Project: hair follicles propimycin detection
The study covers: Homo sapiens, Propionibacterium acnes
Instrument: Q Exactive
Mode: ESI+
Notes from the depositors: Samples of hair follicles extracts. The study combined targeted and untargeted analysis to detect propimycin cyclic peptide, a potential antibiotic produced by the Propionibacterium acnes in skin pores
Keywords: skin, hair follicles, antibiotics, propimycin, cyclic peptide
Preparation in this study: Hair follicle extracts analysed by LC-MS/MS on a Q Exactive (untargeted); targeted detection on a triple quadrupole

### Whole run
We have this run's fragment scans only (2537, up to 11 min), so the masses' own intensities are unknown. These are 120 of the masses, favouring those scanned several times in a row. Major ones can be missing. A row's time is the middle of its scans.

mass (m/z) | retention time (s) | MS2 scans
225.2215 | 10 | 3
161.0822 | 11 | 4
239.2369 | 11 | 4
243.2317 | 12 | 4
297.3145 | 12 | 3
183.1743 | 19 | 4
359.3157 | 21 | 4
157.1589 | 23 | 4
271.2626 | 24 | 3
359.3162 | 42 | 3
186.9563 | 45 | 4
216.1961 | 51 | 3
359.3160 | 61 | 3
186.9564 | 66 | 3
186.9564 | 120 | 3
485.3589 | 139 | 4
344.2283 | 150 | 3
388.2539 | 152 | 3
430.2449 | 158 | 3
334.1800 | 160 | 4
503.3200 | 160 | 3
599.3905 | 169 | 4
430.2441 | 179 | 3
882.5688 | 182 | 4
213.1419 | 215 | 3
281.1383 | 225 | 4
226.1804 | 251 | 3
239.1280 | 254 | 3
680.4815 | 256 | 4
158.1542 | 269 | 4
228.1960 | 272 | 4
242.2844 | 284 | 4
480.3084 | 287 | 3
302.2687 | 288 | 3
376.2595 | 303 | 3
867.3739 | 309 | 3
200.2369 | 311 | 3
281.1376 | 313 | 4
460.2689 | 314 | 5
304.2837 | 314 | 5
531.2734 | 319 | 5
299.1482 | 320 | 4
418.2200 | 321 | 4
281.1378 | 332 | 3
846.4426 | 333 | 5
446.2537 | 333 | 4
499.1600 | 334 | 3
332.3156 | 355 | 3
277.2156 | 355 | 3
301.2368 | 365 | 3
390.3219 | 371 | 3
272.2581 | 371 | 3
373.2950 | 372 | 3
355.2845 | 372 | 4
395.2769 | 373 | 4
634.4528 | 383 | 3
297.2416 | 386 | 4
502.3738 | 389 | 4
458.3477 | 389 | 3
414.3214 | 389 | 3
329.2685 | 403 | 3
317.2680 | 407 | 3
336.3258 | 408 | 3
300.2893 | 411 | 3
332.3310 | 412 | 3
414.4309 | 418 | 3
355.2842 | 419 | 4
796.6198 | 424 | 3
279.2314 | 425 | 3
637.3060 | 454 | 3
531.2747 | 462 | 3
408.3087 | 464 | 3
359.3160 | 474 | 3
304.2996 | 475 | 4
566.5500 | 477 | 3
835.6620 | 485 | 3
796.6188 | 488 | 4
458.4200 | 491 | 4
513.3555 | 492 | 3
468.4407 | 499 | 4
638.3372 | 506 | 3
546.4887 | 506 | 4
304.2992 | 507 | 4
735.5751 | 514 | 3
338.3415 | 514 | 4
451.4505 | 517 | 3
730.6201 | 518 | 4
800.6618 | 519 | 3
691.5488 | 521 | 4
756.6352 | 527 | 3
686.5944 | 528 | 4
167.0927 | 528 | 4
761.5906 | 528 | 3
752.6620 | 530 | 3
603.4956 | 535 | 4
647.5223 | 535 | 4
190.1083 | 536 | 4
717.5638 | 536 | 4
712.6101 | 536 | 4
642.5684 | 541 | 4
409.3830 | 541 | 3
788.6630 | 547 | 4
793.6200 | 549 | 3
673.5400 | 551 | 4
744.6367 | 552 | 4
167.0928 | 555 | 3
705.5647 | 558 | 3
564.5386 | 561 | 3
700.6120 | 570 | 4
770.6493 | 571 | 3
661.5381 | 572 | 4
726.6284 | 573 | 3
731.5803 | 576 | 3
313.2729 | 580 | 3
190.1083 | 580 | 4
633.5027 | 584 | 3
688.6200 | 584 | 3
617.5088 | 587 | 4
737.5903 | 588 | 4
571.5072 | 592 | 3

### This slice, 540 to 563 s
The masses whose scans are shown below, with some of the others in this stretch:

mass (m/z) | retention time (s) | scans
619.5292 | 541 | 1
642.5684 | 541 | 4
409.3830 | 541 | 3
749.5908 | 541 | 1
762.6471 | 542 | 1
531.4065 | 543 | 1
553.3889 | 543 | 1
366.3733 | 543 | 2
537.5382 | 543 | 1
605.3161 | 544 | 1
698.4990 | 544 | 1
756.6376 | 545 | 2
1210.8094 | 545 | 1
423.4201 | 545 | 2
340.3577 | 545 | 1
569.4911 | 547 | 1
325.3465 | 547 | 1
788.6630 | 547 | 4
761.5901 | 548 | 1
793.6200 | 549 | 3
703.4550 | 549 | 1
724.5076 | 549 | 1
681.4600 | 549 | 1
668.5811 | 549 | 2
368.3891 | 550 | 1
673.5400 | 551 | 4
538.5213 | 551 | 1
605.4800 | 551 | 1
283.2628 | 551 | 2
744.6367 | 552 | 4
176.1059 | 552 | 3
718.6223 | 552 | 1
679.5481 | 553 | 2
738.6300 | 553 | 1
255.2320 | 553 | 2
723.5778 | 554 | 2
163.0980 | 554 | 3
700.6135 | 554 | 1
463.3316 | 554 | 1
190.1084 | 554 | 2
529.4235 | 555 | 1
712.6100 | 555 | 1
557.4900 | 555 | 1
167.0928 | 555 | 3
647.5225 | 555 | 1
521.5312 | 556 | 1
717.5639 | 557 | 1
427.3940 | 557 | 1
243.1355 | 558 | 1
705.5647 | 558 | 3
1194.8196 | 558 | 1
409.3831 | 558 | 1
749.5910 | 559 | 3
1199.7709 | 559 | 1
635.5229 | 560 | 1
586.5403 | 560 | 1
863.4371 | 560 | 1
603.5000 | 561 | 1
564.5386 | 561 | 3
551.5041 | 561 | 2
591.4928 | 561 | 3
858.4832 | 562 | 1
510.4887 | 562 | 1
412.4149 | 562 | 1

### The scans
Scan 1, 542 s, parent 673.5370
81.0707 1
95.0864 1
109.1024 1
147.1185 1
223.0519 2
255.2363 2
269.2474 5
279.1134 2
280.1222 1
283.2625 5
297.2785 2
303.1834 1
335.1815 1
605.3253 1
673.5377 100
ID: Small ions: 95.0864 C7H11+, 81.0707 C6H9+. No confident formula. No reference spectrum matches.

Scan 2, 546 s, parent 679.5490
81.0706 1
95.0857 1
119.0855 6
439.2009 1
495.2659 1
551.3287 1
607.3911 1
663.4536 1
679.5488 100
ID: Small ions: 119.0855 C9H11+, 95.0857 C7H11+, 81.0706 C6H9+. Formula candidates: C41H75O7+, score 0.35. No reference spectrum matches.

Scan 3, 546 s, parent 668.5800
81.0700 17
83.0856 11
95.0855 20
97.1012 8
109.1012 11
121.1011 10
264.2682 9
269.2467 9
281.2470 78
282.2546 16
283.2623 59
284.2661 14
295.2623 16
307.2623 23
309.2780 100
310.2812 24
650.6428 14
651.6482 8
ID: Small ions: 109.1012 C8H13+, 97.1012 C7H13+, 95.0855 C7H11+, 83.0856 C6H11+, 81.0700 C6H9+. Formula candidates: C40H78NO6+, score 0.47. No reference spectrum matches.

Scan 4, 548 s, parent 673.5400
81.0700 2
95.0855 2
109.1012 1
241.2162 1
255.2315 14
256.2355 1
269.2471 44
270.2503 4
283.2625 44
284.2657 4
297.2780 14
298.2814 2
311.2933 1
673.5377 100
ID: Formula candidates: C42H73O6+, score 0.75. Top candidate: [M+H]+ of C42H72O6. If C42H73O6+: peaks explained: 297.2780 C19H37O2+, 283.2625 C18H35O2+, 269.2471 C17H33O2+, 255.2315 C16H31O2+, 95.0855 C7H11+. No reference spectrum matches.

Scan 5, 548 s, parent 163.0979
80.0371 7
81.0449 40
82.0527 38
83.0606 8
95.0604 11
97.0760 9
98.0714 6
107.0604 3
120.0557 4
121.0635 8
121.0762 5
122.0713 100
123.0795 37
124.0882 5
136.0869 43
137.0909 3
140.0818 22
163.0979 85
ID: The ion is C8H11N4+. Estimated probability 1.00.
Fragment ions: 163.0979 precursor; 136.0869 C7H10N3+; 123.0795 C6H9N3+•; 122.0713 C6H8N3+; 121.0762 C7H9N2+; 98.0714 C4H8N3+; 97.0760 C5H9N2+; 95.0604 C5H7N2+; 83.0606 C4H7N2+; 81.0449 C4H5N2+

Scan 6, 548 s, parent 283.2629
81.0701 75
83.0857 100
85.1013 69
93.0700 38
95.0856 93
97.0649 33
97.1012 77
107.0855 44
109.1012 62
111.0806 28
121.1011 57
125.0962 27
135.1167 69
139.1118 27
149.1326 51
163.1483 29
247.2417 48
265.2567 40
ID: The ion is C18H35O2+. Estimated probability 1.00.
Fragment ions: 247.2417 C18H31+; 149.1326 C11H17+; 139.1118 C9H15O+; 125.0962 C8H13O+; 111.0806 C7H11O+; 109.1012 C8H13+; 107.0855 C8H11+; 97.1012 C7H13+; 97.0649 C6H9O+; 95.0856 C7H11+; 93.0700 C7H9+; 85.1013 C6H13+; 83.0857 C6H11+; 81.0701 C6H9+

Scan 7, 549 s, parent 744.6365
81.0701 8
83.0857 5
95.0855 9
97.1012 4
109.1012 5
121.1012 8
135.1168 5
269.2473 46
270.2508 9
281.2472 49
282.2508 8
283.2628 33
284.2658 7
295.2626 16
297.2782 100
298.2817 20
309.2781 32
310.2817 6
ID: Small ions: 95.0855 C7H11+, 81.0701 C6H9+. Formula candidates: C43H86NO8+, score 0.48. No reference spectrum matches.

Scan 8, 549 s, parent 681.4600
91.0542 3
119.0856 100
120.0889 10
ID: Small ions: 119.0856 C9H11+. Formula candidates: C37H66N2O7P+, score 0.17. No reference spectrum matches.

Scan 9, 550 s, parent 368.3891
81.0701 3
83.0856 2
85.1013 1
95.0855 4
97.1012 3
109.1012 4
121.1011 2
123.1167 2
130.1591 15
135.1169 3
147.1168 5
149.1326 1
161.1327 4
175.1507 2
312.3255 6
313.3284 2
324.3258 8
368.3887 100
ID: Ion C24H50NO+, likely [M+H]+ of C24H49NO; structure open. Estimated probability 0.93.
Chance of each structure for C24H49NO [M+H]+: N,N-dibutylhexadecanamide, CCCCCCCCCCCCCCCC(=O)N(CCCC)CCCC 0.15; not listed 0.85
Fragment ions: 368.3887 precursor; 324.3258 C21H42NO+; 312.3255 C20H42NO+; 149.1326 C11H17+; 130.1591 C8H20N+; 109.1012 C8H13+; 97.1012 C7H13+; 95.0855 C7H11+; 85.1013 C6H13+; 83.0856 C6H11+; 81.0701 C6H9+

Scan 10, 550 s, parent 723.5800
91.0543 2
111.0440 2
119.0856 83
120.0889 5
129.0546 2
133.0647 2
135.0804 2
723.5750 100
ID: Small ions: 119.0856 C9H11+. Formula candidates: C42H80N2O5P+, score 0.12. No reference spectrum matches.

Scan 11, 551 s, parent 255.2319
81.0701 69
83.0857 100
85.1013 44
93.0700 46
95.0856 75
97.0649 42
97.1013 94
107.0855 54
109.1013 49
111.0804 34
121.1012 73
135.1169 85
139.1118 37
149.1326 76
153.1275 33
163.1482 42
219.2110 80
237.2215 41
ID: The ion is C16H31O2+. Estimated probability 1.00.
Fragment ions: 237.2215 C16H29O+; 219.2110 C16H27+; 153.1275 C10H17O+; 139.1118 C9H15O+; 111.0804 C7H11O+; 109.1013 C8H13+; 107.0855 C8H11+; 97.1013 C7H13+; 97.0649 C6H9O+; 95.0856 C7H11+; 93.0700 C7H9+; 85.1013 C6H13+; 83.0857 C6H11+; 81.0701 C6H9+

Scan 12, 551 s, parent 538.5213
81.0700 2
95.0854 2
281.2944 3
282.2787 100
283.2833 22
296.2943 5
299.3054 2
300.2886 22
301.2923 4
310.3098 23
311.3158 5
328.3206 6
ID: Ion C34H68NO3+, likely [M+H]+ of C34H67NO3; structure open. Estimated probability 0.96. Class: Fatty Acyls.
Chance of each structure for C34H67NO3 [M+H]+: 2-(hexadecanoylamino)ethyl hexadecanoate, CCCCCCCCCCCCCCCC(=O)NCCOC(=O)CCCCCCCCCCCCCCC 0.25; N-hexadecanoyl-N-(2-hydroxyethyl)hexadecanamide, CCCCCCCCCCCCCCCC(=O)N(CCO)C(=O)CCCCCCCCCCCCCCC 0.06; not listed 0.69
Fragment ions: 328.3206 C20H42NO2+; 310.3098 C20H40NO+; 300.2886 C18H38NO2+; 296.2943 C19H38NO+; 282.2787 C18H36NO+

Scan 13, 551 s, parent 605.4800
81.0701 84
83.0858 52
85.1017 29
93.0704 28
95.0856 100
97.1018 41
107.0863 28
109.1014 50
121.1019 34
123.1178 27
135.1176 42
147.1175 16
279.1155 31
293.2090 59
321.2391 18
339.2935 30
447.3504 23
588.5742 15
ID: Tentative composition C37H65O6+. This spectrum alone may not be enough to confirm it. Estimated probability 0.66.
Fragment ions: 147.1175 C11H15+; 109.1014 C8H13+; 107.0863 C8H11+; 97.1018 C7H13+; 95.0856 C7H11+; 93.0704 C7H9+; 85.1017 C6H13+; 83.0858 C6H11+; 81.0701 C6H9+

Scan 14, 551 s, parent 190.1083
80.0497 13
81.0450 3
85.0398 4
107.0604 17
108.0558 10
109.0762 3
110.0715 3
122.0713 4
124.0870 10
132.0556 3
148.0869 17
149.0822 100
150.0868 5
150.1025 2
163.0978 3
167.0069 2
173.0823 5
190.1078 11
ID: The ion is C9H12N5+. Estimated probability 0.97.
Fragment ions: 190.1078 precursor; 173.0823 C9H9N4+; 149.0822 C7H9N4+; 148.0869 C8H10N3+; 124.0870 C6H10N3+; 122.0713 C6H8N3+; 108.0558 C5H6N3+; 107.0604 C6H7N2+; 80.0497 C5H6N+

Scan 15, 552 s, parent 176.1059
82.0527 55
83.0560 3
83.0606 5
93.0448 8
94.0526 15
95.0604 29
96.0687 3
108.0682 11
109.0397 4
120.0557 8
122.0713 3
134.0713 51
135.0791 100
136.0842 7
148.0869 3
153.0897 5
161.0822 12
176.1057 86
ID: No confident formula. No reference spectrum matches.

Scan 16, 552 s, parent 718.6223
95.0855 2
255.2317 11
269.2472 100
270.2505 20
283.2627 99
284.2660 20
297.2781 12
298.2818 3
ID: Formula candidates: C41H84NO8+, score 0.27. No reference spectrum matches.

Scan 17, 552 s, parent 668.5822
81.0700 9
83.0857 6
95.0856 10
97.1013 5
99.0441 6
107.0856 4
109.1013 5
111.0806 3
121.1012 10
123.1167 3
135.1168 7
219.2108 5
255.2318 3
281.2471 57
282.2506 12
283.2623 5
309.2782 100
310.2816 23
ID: Formula candidates: C40H78NO6+, score 0.71. Top candidate: [M+NH4]+ of C40H74O6. If C40H78NO6+: assigned product ions: 309.2782 C20H37O2+, 283.2623 C18H35O2+, 281.2471 C18H33O2+, 219.2108 C16H27+, 109.1013 C8H13+, 99.0441 C5H7O2+, 97.1013 C7H13+, 95.0856 C7H11+, 83.0857 C6H11+, 81.0700 C6H9+. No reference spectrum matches.

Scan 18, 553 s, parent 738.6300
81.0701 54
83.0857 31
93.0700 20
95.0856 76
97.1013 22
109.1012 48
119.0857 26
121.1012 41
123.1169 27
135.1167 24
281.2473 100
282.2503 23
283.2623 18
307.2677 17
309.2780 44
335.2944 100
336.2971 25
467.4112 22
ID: Small ions: 119.0857 C9H11+, 109.1012 C8H13+, 97.1013 C7H13+, 95.0856 C7H11+, 93.0700 C7H9+, 83.0857 C6H11+, 81.0701 C6H9+. No confident formula. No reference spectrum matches.

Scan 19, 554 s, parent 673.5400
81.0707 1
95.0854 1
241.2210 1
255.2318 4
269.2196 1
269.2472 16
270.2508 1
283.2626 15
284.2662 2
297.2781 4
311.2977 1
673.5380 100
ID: Formula candidates: C42H73O6+, score 0.81. Top candidate: [M+H]+ of C42H72O6. If C42H73O6+: assigned product ions: 297.2781 C19H37O2+, 283.2626 C18H35O2+, 269.2472 C17H33O2+, 255.2318 C16H31O2+, 95.0854 C7H11+. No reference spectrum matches.

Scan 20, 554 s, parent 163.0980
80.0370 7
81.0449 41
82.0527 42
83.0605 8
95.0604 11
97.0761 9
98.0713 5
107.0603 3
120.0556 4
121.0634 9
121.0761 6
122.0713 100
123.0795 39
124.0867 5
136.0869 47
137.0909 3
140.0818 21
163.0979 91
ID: The ion is C8H11N4+. Estimated probability 1.00.
Fragment ions: 163.0979 precursor; 136.0869 C7H10N3+; 124.0867 C6H10N3+; 123.0795 C6H9N3+•; 122.0713 C6H8N3+; 121.0761 C7H9N2+; 98.0713 C4H8N3+; 97.0761 C5H9N2+; 95.0604 C5H7N2+; 83.0605 C4H7N2+; 81.0449 C4H5N2+

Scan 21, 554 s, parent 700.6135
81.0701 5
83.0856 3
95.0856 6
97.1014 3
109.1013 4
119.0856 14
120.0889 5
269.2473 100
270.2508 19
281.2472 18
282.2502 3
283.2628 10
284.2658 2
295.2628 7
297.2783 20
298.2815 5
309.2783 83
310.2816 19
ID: Small ions: 119.0856 C9H11+, 95.0856 C7H11+. No confident formula. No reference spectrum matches.

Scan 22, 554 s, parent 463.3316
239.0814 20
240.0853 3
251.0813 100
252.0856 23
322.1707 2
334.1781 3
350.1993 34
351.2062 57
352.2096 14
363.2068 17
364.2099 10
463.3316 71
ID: [M+H]+ of C30H42N2O2; a weak lead is 1,4-bis(octylamino)anthracene-9,10-dione, CCCCCCCCNc1ccc(NCCCCCCCC)c2c1C(=O)c1ccccc1C2=O or something close to it. Estimated probability 0.53. Class: Anthracenes.
Chance of each structure for C30H42N2O2 [M+H]+: 1,4-bis(octylamino)anthracene-9,10-dione, CCCCCCCCNc1ccc(NCCCCCCCC)c2c1C(=O)c1ccccc1C2=O 0.26; 1,4-bis(2-ethylhexylamino)anthracene-9,10-dione, CCCCC(CC)CNc1ccc(NCC(CC)CCCC)c2c1C(=O)c1ccccc1C2=O 0.26; not listed 0.48
Fragment ions: 463.3316 precursor; 363.2068 C23H27N2O2+; 351.2062 C22H27N2O2+; 350.1993 C22H26N2O2+•; 251.0813 C15H11N2O2+; 239.0814 C14H11N2O2+

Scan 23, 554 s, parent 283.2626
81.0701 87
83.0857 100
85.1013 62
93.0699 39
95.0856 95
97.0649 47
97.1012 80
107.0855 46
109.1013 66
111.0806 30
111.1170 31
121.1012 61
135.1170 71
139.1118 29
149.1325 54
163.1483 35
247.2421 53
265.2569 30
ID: C18H34O2, [M+H]+: FA 18:1 or an isomer (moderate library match). Compound class: fatty acid.
Fragment ions: 247.2421 C18H31+; 149.1325 C11H17+; 139.1118 C9H15O+; 111.1170 C8H15+; 111.0806 C7H11O+; 109.1013 C8H13+; 107.0855 C8H11+; 97.1012 C7H13+; 97.0649 C6H9O+; 95.0856 C7H11+; 93.0699 C7H9+; 85.1013 C6H13+; 83.0857 C6H11+; 81.0701 C6H9+

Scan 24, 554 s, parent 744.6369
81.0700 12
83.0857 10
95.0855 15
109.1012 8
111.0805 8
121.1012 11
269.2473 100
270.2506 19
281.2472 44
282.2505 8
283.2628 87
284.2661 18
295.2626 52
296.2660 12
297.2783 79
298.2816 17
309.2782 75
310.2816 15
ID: Small ions: 111.0805 C7H11O+, 109.1012 C8H13+, 95.0855 C7H11+, 83.0857 C6H11+, 81.0700 C6H9+. Formula candidates: C43H86NO8+, score 0.31. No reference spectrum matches.

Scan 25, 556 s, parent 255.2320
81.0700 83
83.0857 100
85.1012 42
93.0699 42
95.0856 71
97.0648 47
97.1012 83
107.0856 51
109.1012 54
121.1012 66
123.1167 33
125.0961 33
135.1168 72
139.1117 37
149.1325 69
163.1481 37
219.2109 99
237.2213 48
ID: The ion is C16H31O2+. Estimated probability 1.00. Class: Fatty Acyls.
Fragment ions: 237.2213 C16H29O+; 219.2109 C16H27+; 139.1117 C9H15O+; 125.0961 C8H13O+; 109.1012 C8H13+; 107.0856 C8H11+; 97.1012 C7H13+; 97.0648 C6H9O+; 95.0856 C7H11+; 93.0699 C7H9+; 85.1012 C6H13+; 83.0857 C6H11+; 81.0700 C6H9+

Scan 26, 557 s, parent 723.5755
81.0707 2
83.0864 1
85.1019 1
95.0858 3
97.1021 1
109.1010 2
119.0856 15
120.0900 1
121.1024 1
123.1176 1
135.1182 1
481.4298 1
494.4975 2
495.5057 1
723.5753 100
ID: Small ions: 119.0856 C9H11+, 109.1010 C8H13+, 97.1021 C7H13+, 95.0858 C7H11+, 85.1019 C6H13+, 83.0864 C6H11+, 81.0707 C6H9+. No confident formula. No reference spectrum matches.

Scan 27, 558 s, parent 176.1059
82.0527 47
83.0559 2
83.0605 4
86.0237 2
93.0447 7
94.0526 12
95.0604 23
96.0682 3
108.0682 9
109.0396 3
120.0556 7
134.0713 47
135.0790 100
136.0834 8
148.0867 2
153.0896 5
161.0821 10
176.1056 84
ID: No confident formula. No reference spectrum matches.

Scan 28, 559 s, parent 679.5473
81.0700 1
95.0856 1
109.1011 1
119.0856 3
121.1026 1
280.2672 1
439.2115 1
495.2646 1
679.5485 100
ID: Small ions: 119.0856 C9H11+, 109.1011 C8H13+, 95.0856 C7H11+, 81.0700 C6H9+. No confident formula. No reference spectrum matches.

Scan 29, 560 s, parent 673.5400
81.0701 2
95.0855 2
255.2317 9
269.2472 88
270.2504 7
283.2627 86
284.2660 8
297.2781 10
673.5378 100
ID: Formula candidates: C42H73O6+, score 0.77. Top candidate: [M+H]+ of C42H72O6. If C42H73O6+: assigned product ions: 297.2781 C19H37O2+, 283.2627 C18H35O2+, 269.2472 C17H33O2+, 255.2317 C16H31O2+. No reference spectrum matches.

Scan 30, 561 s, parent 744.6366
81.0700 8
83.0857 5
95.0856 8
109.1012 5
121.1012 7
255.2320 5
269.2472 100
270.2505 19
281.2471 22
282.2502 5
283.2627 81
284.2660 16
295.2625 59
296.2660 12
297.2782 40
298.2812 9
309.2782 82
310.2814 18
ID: Small ions: 95.0856 C7H11+, 81.0700 C6H9+. Formula candidates: C43H86NO8+, score 0.49. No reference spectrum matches.

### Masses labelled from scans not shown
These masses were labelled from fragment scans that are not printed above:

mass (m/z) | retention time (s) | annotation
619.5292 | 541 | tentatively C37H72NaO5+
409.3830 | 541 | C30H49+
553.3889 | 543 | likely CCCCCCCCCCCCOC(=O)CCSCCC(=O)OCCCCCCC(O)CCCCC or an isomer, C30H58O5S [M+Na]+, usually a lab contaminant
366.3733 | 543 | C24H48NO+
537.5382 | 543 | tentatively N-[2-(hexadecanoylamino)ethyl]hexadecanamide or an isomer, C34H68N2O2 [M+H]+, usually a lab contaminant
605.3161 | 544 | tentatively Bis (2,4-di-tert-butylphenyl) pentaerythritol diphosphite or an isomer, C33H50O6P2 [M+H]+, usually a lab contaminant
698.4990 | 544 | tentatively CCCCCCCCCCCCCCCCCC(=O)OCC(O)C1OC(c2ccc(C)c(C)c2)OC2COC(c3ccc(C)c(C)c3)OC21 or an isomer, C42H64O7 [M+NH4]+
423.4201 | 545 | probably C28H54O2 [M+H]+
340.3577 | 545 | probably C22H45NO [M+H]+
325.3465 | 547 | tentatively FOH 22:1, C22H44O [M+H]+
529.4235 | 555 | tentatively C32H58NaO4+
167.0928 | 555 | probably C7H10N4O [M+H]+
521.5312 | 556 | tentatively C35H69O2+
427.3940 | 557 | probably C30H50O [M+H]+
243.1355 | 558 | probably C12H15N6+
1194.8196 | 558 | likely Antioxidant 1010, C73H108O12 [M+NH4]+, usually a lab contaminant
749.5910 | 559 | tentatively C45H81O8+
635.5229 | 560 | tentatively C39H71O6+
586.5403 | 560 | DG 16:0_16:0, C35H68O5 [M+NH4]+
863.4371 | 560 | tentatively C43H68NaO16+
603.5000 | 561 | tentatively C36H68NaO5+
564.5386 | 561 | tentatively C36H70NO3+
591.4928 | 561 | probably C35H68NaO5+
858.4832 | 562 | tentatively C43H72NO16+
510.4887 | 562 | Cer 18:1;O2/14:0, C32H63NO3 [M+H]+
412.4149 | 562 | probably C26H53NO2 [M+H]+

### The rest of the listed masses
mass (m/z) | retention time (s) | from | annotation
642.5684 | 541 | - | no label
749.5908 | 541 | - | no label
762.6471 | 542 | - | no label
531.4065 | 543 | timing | probably [M+H]+ of the molecule that gives 553.3889 (likely CCCCCCCCCCCCOC(=O)CCSCCC(=O)OCCCCCCC(O)CCCCC or an isomer), usually a lab contaminant
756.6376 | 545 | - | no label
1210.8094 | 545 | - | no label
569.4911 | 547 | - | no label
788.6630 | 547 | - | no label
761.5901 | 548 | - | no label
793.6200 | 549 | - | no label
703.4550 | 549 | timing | probably [M+Na]+ of the molecule that gives 698.4990 (C42H64O7)
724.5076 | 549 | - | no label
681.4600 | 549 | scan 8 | no label
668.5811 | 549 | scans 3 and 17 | no label
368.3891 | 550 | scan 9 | probably C24H49NO [M+H]+
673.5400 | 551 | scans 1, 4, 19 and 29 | no label
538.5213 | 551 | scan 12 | probably C34H67NO3 [M+H]+
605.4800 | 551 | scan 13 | tentatively C37H65O6+
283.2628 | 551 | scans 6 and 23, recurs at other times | tentatively FA 18:1 or an isomer, C18H34O2 [M+H]+ (perhaps background, or a peak's tail)
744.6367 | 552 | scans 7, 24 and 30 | no label
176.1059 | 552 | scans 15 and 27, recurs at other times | no label (perhaps background, or a peak's tail)
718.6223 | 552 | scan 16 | no label
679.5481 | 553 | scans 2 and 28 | no label
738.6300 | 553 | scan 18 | no label
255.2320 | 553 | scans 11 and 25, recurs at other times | C16H31O2+ (perhaps background, or a peak's tail)
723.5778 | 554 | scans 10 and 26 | no label
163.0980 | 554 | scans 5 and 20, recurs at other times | C8H11N4+ (perhaps background, or a peak's tail)
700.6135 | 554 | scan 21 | no label
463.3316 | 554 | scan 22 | tentatively 1,4-bis(octylamino)anthracene-9,10-dione or an isomer, C30H42N2O2 [M+H]+, usually a lab contaminant
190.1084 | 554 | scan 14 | C9H12N5+
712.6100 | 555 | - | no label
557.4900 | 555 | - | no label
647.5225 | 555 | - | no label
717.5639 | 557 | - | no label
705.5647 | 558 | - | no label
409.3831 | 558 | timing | probably [M+H-H2O]+ of the molecule that gives 427.3940 (C30H50O)
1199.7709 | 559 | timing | probably [M+Na]+ of the molecule that gives 1194.8196 (likely Antioxidant 1010), usually a lab contaminant
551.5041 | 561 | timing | probably [M+H-H2O]+ of the molecule that gives 586.5403 (DG 16:0_16:0)

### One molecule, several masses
- At 543 s, 2 masses probably come from one molecule, likely CCCCCCCCCCCCOC(=O)CCSCCC(=O)OCCCCCCC(O)CCCCC or an isomer (C30H58O5S), usually a lab contaminant: 553.3889 [M+Na]+ and 531.4065 [M+H]+.
- At 544 s, 2 masses probably come from one molecule, tentatively CCCCCCCCCCCCCCCCCC(=O)OCC(O)C1OC(c2ccc(C)c(C)c2)OC2COC(c3ccc(C)c(C)c3)OC21 or an isomer (C42H64O7): 698.4990 [M+NH4]+ and 703.4550 [M+Na]+.
- At 557 s, 2 masses probably come from one molecule, C30H50O: 427.3940 [M+H]+ and 409.3831 [M+H-H2O]+.
- At 558 s, 2 masses probably come from one molecule, likely Antioxidant 1010 (C73H108O12), usually a lab contaminant: 1194.8196 [M+NH4]+ and 1199.7709 [M+Na]+.
- At 560 s, 2 masses probably come from one molecule, DG 16:0_16:0 (C35H68O5): 586.5403 [M+NH4]+ and 551.5041 [M+H-H2O]+.